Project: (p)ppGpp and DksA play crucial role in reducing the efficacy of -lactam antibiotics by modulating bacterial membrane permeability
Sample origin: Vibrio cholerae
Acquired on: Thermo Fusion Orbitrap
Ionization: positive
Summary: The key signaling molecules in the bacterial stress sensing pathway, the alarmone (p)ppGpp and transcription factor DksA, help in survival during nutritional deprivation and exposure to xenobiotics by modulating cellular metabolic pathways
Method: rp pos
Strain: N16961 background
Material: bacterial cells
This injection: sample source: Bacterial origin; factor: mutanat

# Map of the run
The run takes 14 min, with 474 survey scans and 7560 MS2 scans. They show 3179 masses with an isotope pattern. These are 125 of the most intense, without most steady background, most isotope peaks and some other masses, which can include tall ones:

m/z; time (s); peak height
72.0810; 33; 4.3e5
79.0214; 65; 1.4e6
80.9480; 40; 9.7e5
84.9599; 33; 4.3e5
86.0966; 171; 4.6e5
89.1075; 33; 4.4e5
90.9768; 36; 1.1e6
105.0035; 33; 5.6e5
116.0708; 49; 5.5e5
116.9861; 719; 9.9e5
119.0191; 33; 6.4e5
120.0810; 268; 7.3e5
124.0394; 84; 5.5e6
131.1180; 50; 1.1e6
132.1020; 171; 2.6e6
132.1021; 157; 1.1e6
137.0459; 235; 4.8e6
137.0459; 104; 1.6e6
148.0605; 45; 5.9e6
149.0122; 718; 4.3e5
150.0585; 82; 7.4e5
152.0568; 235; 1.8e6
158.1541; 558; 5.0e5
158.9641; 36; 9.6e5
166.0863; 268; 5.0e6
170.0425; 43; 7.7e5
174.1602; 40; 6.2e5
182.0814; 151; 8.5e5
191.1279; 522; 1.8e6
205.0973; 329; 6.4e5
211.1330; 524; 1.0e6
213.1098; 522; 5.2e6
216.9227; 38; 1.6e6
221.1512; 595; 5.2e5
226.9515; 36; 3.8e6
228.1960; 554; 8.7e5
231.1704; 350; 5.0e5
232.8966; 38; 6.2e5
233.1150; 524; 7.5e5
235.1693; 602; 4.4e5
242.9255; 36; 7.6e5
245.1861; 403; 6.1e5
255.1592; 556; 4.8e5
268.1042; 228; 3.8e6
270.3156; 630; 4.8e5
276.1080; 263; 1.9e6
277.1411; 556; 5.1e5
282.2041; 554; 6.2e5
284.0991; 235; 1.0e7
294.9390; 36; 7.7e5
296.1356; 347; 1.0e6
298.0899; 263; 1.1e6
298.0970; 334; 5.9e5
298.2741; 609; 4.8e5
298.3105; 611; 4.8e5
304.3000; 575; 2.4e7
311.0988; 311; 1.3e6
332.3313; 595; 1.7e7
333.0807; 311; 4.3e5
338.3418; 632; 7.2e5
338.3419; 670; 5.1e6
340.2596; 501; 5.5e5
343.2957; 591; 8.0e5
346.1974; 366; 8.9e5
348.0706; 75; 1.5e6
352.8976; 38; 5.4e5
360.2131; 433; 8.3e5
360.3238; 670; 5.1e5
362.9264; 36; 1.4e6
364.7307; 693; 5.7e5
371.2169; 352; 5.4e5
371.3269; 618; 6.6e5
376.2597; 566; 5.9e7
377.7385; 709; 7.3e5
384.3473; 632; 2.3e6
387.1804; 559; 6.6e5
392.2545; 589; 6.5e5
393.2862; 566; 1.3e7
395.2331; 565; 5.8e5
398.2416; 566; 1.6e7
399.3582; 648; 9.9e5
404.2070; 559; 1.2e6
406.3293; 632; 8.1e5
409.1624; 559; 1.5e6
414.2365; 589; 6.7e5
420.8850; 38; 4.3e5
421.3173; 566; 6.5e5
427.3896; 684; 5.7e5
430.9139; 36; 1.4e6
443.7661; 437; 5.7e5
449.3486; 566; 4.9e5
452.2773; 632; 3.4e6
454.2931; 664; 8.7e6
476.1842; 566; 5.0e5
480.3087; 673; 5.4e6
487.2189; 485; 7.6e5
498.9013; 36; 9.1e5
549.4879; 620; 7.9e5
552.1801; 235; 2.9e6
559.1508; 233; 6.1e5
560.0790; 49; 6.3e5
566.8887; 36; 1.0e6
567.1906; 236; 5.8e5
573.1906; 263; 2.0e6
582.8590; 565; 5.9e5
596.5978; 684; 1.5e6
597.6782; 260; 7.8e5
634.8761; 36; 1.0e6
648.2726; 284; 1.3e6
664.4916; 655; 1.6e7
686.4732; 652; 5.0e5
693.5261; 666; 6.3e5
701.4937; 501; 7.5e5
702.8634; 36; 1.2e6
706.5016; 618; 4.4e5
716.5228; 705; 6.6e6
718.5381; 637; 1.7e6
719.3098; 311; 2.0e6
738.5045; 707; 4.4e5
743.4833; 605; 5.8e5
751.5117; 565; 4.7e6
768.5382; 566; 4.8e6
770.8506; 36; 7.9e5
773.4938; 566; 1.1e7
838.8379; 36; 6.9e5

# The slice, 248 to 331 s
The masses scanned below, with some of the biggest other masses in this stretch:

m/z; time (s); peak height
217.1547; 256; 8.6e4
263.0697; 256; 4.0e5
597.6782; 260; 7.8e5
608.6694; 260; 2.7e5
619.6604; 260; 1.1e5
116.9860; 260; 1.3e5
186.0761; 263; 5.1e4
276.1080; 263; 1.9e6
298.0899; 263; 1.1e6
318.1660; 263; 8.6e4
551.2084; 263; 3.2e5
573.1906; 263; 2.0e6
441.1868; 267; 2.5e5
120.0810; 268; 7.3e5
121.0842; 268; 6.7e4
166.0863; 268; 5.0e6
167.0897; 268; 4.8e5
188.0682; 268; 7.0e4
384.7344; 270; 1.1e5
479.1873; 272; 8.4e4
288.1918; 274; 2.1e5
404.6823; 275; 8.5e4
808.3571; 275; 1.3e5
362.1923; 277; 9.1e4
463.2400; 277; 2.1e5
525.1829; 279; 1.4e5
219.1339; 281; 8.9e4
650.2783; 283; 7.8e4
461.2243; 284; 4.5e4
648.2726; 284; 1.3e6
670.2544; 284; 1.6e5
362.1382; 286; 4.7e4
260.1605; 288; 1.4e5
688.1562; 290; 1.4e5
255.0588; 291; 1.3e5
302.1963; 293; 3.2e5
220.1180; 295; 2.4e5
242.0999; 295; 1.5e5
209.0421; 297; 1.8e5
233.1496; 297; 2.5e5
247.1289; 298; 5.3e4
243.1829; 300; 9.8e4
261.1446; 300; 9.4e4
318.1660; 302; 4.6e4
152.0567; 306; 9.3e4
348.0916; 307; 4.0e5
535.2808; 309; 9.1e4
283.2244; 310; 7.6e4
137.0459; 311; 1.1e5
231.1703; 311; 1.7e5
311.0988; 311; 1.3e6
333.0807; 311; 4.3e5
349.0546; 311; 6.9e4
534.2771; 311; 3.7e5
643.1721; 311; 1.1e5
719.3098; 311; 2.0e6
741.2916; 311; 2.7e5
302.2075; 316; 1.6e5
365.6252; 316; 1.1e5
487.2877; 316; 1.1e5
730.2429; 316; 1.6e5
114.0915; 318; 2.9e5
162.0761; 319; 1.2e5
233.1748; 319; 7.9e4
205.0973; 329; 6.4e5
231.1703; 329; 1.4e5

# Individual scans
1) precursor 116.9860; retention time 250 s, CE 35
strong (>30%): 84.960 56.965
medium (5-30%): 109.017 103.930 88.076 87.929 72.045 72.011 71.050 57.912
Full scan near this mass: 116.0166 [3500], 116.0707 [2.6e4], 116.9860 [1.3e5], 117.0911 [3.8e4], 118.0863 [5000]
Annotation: Reads as inorganic or metal-containing ion. A better scan would help confirm this.

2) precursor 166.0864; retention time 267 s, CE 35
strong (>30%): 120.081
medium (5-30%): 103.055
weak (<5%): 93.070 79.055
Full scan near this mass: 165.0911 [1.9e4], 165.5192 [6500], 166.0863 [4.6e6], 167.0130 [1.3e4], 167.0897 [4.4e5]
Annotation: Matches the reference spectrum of Phenylalanine. Formula C9H11NO2, ion [M+H]+, structure NC(Cc1ccccc1)C(=O)O.
Fragment ions: 120.081 C8H10N+ loss of CH2O2 | 103.055 C8H7+ loss of CH5NO2 | 93.070 C7H9+ loss of C2H3NO2 | 79.055 C6H7+ loss of C3H5NO2

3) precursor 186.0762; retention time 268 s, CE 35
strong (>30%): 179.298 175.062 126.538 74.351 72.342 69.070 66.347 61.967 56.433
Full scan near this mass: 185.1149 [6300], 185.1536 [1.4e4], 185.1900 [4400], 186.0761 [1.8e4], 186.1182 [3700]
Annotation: Ion formula probably C8H12NO4+. Some main peaks are unassigned, so the spectrum may be mixed.

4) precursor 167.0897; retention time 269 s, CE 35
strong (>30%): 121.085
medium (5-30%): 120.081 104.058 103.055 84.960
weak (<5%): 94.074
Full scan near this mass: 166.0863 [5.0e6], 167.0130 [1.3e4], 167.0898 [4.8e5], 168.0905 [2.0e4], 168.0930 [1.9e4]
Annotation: Composition C9H12NO2+; not identified further. The selected precursor is its M+1 isotope peak.

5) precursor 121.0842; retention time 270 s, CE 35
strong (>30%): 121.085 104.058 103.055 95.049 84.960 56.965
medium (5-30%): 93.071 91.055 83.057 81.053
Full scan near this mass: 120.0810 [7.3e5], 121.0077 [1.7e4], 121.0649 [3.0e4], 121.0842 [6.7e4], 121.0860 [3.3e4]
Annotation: Composition C8H10N+; not identified further. The selected precursor is its M+1 isotope peak. The spectrum may be mixed.

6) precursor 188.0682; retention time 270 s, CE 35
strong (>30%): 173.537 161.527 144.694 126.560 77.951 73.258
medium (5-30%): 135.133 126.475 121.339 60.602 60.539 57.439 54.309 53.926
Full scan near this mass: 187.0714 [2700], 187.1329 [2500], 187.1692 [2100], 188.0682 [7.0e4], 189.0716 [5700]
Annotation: Elutes with scan 2, and together they fit one molecule, C9H11NO2, as [M+H]+ there and [M+Na]+ here. That would make the ion C9H11NNaO2+.

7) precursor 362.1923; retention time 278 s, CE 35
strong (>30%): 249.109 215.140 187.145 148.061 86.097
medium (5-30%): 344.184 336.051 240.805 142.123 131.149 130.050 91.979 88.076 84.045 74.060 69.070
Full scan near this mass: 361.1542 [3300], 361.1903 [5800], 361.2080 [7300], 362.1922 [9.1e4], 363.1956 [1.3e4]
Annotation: Tentatively Thr-Ile-Glu, CCC(C)C(NC(=O)C(N)C(C)O)C(=O)NC(CCC(=O)O)C(=O)O or a related isomer (C15H27N3O7, [M+H]+).
Fragment ions: 344.184 C15H26N3O6+ loss of H2O | 249.109 C9H17N2O6+ loss of C6H11NO | 215.140 C10H19N2O3+ loss of C5H9NO4 | 187.145 C9H19N2O2+ loss of C6H9NO5 | 148.061 C5H10NO4+ | 142.123 C8H16NO+ | 130.050 C5H8NO3+ | 88.076 C4H10NO+ | 86.097 C5H12N+ | 84.045 C4H6NO+ | 74.060 C3H8NO+ | 69.070 C5H9+

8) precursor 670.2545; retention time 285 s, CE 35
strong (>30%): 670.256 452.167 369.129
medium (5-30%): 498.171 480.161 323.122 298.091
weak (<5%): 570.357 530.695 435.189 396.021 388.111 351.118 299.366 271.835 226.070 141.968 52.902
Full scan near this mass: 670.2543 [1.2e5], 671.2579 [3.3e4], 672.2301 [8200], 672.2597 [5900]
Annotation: Likely formula C26H41N5O14 ([M+Na]+, ion C26H41N5NaO14+). This ion alone may not settle the call.
Fragment ions: 670.256 precursor | 452.167 C18H27N3NaO9+ | 369.129 C14H22N2NaO8+ | 351.118 C14H20N2NaO7+ | 298.091 C11H17NNaO7+

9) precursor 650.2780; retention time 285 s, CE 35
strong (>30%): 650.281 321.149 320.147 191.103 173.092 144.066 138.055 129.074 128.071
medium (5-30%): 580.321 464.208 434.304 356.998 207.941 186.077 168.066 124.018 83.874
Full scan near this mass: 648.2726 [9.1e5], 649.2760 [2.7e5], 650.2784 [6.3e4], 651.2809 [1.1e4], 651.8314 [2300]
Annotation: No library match. No formula scored well. Fragments with one fitting formula: 168.066 C8H10NO3+, 144.066 C6H10NO3+, 138.055 C7H8NO2+, 128.071 C6H10NO2+.

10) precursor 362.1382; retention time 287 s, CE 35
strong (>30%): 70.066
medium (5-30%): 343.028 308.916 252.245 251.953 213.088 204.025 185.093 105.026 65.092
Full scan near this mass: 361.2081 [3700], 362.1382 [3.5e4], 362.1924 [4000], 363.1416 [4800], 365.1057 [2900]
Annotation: Ion formula probably C14H24N3O6S+.
Possible structures for C14H23N3O6S [M+H]+ (probability): Asp-Pro-Met, CSCCC(NC(=O)C1CCCN1C(=O)C(N)CC(=O)O)C(=O)O: 0.07 | Pro-Asp-Met, CSCCC(NC(=O)C(CC(=O)O)NC(=O)C1CCCN1)C(=O)O: 0.07 | other: 0.86
Fragment ions: 213.088 C9H13N2O4+ loss of C5H11NO2S | 204.025 C5H6N3O6+ loss of C9H18S | 185.093 C8H13N2O3+ loss of C6H11NO3S | 70.066 C4H8N+

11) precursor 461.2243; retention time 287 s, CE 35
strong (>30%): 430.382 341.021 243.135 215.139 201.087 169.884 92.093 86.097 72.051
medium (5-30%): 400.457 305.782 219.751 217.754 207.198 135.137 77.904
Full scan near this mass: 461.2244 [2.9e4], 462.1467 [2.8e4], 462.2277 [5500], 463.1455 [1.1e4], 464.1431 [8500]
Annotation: Ion formula probably C19H33N4O9+. A better scan would help confirm this. Some main peaks are unassigned, so the spectrum may be mixed.

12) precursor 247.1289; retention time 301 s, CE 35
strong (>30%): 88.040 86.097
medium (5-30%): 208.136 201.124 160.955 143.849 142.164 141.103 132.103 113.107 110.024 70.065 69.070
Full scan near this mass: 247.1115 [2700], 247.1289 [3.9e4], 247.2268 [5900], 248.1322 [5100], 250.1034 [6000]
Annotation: Tentatively aspartylleucine, CC(C)CC(NC(=O)C(N)CC(=O)O)C(=O)O or a related isomer (C10H18N2O5, [M+H]+).
Fragment ions: 201.124 C9H17N2O3+ loss of CH2O2 | 141.103 C7H13N2O+ loss of C3H6O4 | 132.103 C6H14NO2+ loss of C4H5NO3 | 113.107 C6H13N2+ loss of C4H6O5 | 110.024 C5H4NO2+ | 88.040 C3H6NO2+ loss of C7H13NO3 | 86.097 C5H12N+ loss of C5H7NO5 | 70.065 C4H8N+ loss of C6H11NO5 | 69.070 C5H9+ loss of C5H10N2O5

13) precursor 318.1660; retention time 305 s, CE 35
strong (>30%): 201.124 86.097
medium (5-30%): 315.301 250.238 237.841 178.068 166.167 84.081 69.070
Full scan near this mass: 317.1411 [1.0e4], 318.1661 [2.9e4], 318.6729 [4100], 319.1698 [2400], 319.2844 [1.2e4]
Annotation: Likely formula C13H23N3O6 ([M+H]+, ion C13H24N3O6+). A better scan would help confirm this.
Possible structures for C13H23N3O6 [M+H]+ (probability): Asp-Ile-Ala, CCC(C)C(NC(=O)C(N)CC(=O)O)C(=O)NC(C)C(=O)O: 0.10 | Asp-Leu-Ala, CC(C)CC(NC(=O)C(N)CC(=O)O)C(=O)NC(C)C(=O)O: 0.10 | other: 0.80
Fragment ions: 201.124 C9H17N2O3+ loss of C4H7NO3 | 86.097 C5H12N+ | 84.081 C5H10N+ | 69.070 C5H9+

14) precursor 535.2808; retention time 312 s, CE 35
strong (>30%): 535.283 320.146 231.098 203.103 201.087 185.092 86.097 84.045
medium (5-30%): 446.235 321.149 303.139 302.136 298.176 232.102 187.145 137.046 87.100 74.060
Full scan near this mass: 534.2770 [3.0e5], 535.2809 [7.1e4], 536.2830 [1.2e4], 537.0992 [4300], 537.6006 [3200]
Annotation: Likely formula C22H39N5O10 ([M+H]+, ion C22H40N5O10+). The selected precursor is its M+1 isotope peak.

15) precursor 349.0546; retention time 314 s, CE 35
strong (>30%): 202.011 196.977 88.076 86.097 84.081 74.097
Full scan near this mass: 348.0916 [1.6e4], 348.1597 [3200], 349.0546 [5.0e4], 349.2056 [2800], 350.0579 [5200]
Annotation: Composition C12H14KN4O6+; not identified further. This ion alone may not settle the call.

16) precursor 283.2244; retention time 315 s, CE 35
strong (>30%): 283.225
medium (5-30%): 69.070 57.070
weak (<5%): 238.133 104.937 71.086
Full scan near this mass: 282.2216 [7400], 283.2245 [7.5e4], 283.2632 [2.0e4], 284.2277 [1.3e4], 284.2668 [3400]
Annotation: Likely formula C15H32O3 ([M+Na]+, ion C15H32NaO3+). This ion alone may not settle the call.
Fragment ions: 283.225 precursor | 71.086 C5H11+ | 69.070 C5H9+ | 57.070 C4H9+

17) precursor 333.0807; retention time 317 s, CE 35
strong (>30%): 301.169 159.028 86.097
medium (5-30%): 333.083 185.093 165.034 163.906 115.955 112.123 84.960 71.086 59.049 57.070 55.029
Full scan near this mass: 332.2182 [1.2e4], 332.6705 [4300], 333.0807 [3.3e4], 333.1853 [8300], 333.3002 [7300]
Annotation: Appears at about the same time as scan 15, and the two masses fit one molecule, C12H14N4O6, as [M+K]+ there and [M+Na]+ here. So this ion is probably C12H14N4NaO6+.
Fragment ions: 333.083 precursor | 185.093 C8H13N2O3+ loss of C4HN2NaO3 | 159.028 C5H4N4NaO+ loss of C7H10O5 | 71.086 C5H11+ | 59.049 C3H7O+ | 57.070 C4H9+ | 55.029 C2H3N2+

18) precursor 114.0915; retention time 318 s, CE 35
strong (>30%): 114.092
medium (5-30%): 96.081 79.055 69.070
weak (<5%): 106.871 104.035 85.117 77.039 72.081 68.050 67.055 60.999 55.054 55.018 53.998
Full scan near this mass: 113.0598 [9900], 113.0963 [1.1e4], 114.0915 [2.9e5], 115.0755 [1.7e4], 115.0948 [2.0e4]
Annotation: Composition C6H12NO+; not identified further.
Fragment ions: 114.092 precursor | 96.081 C6H10N+ loss of H2O | 79.055 C6H7+ loss of H2O + NH3 | 72.081 C4H10N+ loss of C2H2O | 69.070 C5H9+ loss of CH3NO | 68.050 C4H6N+ loss of C2H6O | 67.055 C5H7+ loss of CH5NO | 55.054 C4H7+ loss of C2H5NO | 55.018 C3H3O+ loss of C3H9N

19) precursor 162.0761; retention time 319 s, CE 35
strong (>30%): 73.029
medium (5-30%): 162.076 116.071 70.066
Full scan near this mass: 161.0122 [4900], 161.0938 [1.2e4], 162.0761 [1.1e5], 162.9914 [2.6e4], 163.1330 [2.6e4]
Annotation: Composition C6H12NO4+; not identified further.
Fragment ions: 162.076 precursor | 116.071 C5H10NO2+ loss of CH2O2 | 73.029 C3H5O2+ loss of C3H7NO2 | 70.066 C4H8N+ loss of C2H4O4

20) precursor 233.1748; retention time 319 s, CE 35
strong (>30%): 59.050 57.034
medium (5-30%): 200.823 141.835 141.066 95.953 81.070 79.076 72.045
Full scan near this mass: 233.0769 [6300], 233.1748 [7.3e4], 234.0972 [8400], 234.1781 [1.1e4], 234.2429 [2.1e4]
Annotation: Composition C12H25O4+; not identified further.
Possible structures (probability): C=CCOCC(C)OCC(C)OCC(C)O as [M+H]+: 0.05 | Tetrapropylene glycol, CC(O)COC(C)COC(C)COC(C)CO as [M+H-H2O]+: 0.05 | other: 0.90
Fragment ions: 81.070 C6H9+ | 59.050 C3H7O+ loss of C9H18O3 | 57.034 C3H5O+ loss of C9H20O3

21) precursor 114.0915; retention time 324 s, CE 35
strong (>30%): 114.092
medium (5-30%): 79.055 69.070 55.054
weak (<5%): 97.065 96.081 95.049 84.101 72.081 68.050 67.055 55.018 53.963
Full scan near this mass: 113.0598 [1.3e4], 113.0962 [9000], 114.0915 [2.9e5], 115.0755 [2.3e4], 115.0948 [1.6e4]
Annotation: Composition C6H12NO+; not identified further.
Fragment ions: 114.092 precursor | 97.065 C6H9O+ loss of NH3 | 96.081 C6H10N+ loss of H2O | 79.055 C6H7+ loss of H2O + NH3 | 72.081 C4H10N+ loss of C2H2O | 69.070 C5H9+ loss of CH3NO | 68.050 C4H6N+ loss of C2H6O | 67.055 C5H7+ loss of CH5NO | 55.054 C4H7+ loss of C2H5NO | 55.018 C3H3O+ loss of C3H9N

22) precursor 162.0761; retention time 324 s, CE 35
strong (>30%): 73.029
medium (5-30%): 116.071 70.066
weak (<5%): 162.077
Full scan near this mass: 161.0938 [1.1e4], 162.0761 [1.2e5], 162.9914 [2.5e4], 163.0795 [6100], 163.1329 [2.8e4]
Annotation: Composition C6H12NO4+; not identified further.
Fragment ions: 162.077 precursor | 116.071 C5H10NO2+ loss of CH2O2 | 73.029 C3H5O2+ loss of C3H7NO2 | 70.066 C4H8N+ loss of C2H4O4

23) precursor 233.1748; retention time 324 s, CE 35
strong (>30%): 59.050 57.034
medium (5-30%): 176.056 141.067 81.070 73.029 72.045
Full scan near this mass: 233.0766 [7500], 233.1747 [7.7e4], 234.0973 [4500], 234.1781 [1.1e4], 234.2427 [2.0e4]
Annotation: Composition C12H25O4+; not identified further.
Possible structures (probability): C=CCOCC(C)OCC(C)OCC(C)O as [M+H]+: 0.05 | Tetrapropylene glycol, CC(O)COC(C)COC(C)COC(C)CO as [M+H-H2O]+: 0.05 | other: 0.90
Fragment ions: 81.070 C6H9+ | 73.029 C3H5O2+ loss of C9H20O2 | 59.050 C3H7O+ loss of C9H18O3 | 57.034 C3H5O+ loss of C9H20O3

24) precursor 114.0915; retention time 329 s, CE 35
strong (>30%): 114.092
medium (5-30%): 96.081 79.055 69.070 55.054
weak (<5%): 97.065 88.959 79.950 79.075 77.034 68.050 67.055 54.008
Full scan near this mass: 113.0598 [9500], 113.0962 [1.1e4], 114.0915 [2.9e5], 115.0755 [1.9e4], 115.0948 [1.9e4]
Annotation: Composition C6H12NO+; not identified further.
Fragment ions: 114.092 precursor | 97.065 C6H9O+ loss of NH3 | 96.081 C6H10N+ loss of H2O | 79.055 C6H7+ loss of H2O + NH3 | 69.070 C5H9+ loss of CH3NO | 68.050 C4H6N+ loss of C2H6O | 67.055 C5H7+ loss of CH5NO | 55.054 C4H7+ loss of C2H5NO

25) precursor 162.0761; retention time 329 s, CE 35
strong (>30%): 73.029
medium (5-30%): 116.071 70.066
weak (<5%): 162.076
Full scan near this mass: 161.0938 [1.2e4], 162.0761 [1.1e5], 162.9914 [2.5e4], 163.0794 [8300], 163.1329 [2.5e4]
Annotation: Composition C6H12NO4+; not identified further.
Fragment ions: 162.076 precursor | 116.071 C5H10NO2+ loss of CH2O2 | 73.029 C3H5O2+ loss of C3H7NO2 | 70.066 C4H8N+ loss of C2H4O4

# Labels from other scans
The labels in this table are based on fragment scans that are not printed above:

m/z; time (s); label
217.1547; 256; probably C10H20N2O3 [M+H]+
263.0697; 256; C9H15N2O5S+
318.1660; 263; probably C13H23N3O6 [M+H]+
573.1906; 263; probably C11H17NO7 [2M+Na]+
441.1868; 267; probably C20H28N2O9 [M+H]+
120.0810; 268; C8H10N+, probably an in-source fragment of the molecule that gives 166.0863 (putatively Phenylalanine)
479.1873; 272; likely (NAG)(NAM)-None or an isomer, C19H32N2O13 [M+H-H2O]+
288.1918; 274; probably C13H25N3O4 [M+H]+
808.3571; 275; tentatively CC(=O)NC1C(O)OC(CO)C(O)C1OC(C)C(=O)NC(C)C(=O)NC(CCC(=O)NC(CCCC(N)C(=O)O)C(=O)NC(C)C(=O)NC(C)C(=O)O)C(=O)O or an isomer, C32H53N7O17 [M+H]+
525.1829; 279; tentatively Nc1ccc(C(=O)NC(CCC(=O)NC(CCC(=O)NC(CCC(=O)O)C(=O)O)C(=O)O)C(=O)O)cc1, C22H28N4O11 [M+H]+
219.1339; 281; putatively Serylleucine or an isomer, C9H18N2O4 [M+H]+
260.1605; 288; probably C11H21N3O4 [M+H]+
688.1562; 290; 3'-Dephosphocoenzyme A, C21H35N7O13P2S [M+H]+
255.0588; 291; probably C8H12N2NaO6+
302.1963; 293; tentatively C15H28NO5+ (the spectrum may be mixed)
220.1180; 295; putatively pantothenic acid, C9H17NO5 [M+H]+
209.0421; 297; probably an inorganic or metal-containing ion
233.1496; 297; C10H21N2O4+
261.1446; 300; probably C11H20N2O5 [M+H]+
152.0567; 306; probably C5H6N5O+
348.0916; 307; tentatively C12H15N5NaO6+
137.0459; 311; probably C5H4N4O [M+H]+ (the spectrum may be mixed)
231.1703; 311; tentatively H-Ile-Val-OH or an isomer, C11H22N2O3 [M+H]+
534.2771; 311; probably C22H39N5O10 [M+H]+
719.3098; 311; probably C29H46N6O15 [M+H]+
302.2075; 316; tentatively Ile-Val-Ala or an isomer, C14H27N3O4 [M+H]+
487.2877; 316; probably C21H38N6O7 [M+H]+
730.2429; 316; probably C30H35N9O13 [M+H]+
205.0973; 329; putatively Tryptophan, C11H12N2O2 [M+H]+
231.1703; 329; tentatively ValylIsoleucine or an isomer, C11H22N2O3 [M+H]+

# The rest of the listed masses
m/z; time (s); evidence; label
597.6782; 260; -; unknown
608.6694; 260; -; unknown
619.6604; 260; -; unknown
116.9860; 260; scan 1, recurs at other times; probably an inorganic or metal-containing ion (perhaps background, or a peak's tail)
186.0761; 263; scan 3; tentatively C8H12NO4+ (the spectrum may be mixed)
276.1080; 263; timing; probably [M+H]+ of the molecule that gives 573.1906 (C11H17NO7)
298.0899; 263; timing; probably [M+Na]+ of the molecule that gives 573.1906 (C11H17NO7)
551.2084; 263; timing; probably [2M+H]+ of the molecule that gives 573.1906 (C11H17NO7)
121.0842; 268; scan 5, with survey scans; probably an isotope peak of 120.0810
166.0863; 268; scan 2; putatively Phenylalanine, C9H11NO2 [M+H]+
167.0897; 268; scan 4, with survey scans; probably an isotope peak of 166.0863
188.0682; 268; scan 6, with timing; probably [M+Na]+ of the molecule that gives 166.0863 (putatively Phenylalanine)
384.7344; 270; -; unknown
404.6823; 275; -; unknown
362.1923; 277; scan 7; tentatively Thr-Ile-Glu or an isomer, C15H27N3O7 [M+H]+
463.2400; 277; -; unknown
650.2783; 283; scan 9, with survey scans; probably an isotope peak of 648.2726
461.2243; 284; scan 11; tentatively C19H33N4O9+ (the spectrum may be mixed)
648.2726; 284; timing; probably [M+H]+ of the molecule that gives 670.2544 (C26H41N5O14)
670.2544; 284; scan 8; probably C26H41N5O14 [M+Na]+
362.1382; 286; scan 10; tentatively C14H24N3O6S+
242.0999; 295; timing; probably [M+Na]+ of the molecule that gives 220.1180 (putatively pantothenic acid)
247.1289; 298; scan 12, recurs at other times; tentatively aspartylleucine or an isomer, C10H18N2O5 [M+H]+ (perhaps background, or a peak's tail)
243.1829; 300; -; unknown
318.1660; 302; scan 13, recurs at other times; probably C13H23N3O6 [M+H]+ (perhaps background, or a peak's tail)
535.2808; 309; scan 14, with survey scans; probably an isotope peak of 534.2771
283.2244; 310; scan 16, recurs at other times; probably C15H32O3 [M+Na]+ (perhaps background, or a peak's tail)
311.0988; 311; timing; probably [M+H]+ of the molecule that gives 333.0807 (C12H14N4O6)
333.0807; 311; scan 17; probably C12H14N4O6 [M+Na]+
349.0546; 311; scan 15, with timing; probably [M+K]+ of the molecule that gives 333.0807 (C12H14N4O6)
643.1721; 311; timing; probably [2M+Na]+ of the molecule that gives 333.0807 (C12H14N4O6)
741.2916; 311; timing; probably [M+Na]+ of the molecule that gives 719.3098 (C29H46N6O15)
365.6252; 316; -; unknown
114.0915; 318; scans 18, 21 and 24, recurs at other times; C6H12NO+ (perhaps background, or a peak's tail)
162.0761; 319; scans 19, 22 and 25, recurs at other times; C6H12NO4+ (perhaps background, or a peak's tail)
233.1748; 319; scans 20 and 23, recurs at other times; C12H25O4+ (perhaps background, or a peak's tail)

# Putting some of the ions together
- At 263 s, 4 masses probably come from one molecule, C11H17NO7: 573.1906 [2M+Na]+, 276.1080 [M+H]+, 298.0899 [M+Na]+ and 551.2084 [2M+H]+.
- At 268 s, 3 masses probably come from one molecule, putatively Phenylalanine (C9H11NO2): 166.0863 [M+H]+, 188.0682 [M+Na]+ and 120.0810 fragment.
- At 284 s, 2 masses probably come from one molecule, C26H41N5O14: 670.2544 [M+Na]+ and 648.2726 [M+H]+.
- At 295 s, 2 masses probably come from one molecule, putatively pantothenic acid (C9H17NO5): 220.1180 [M+H]+ and 242.0999 [M+Na]+.
- At 311 s, 4 masses probably come from one molecule, C12H14N4O6: 333.0807 [M+Na]+, 311.0988 [M+H]+, 349.0546 [M+K]+ and 643.1721 [2M+Na]+.
- At 311 s, 2 masses probably come from one molecule, C29H46N6O15: 719.3098 [M+H]+ and 741.2916 [M+Na]+.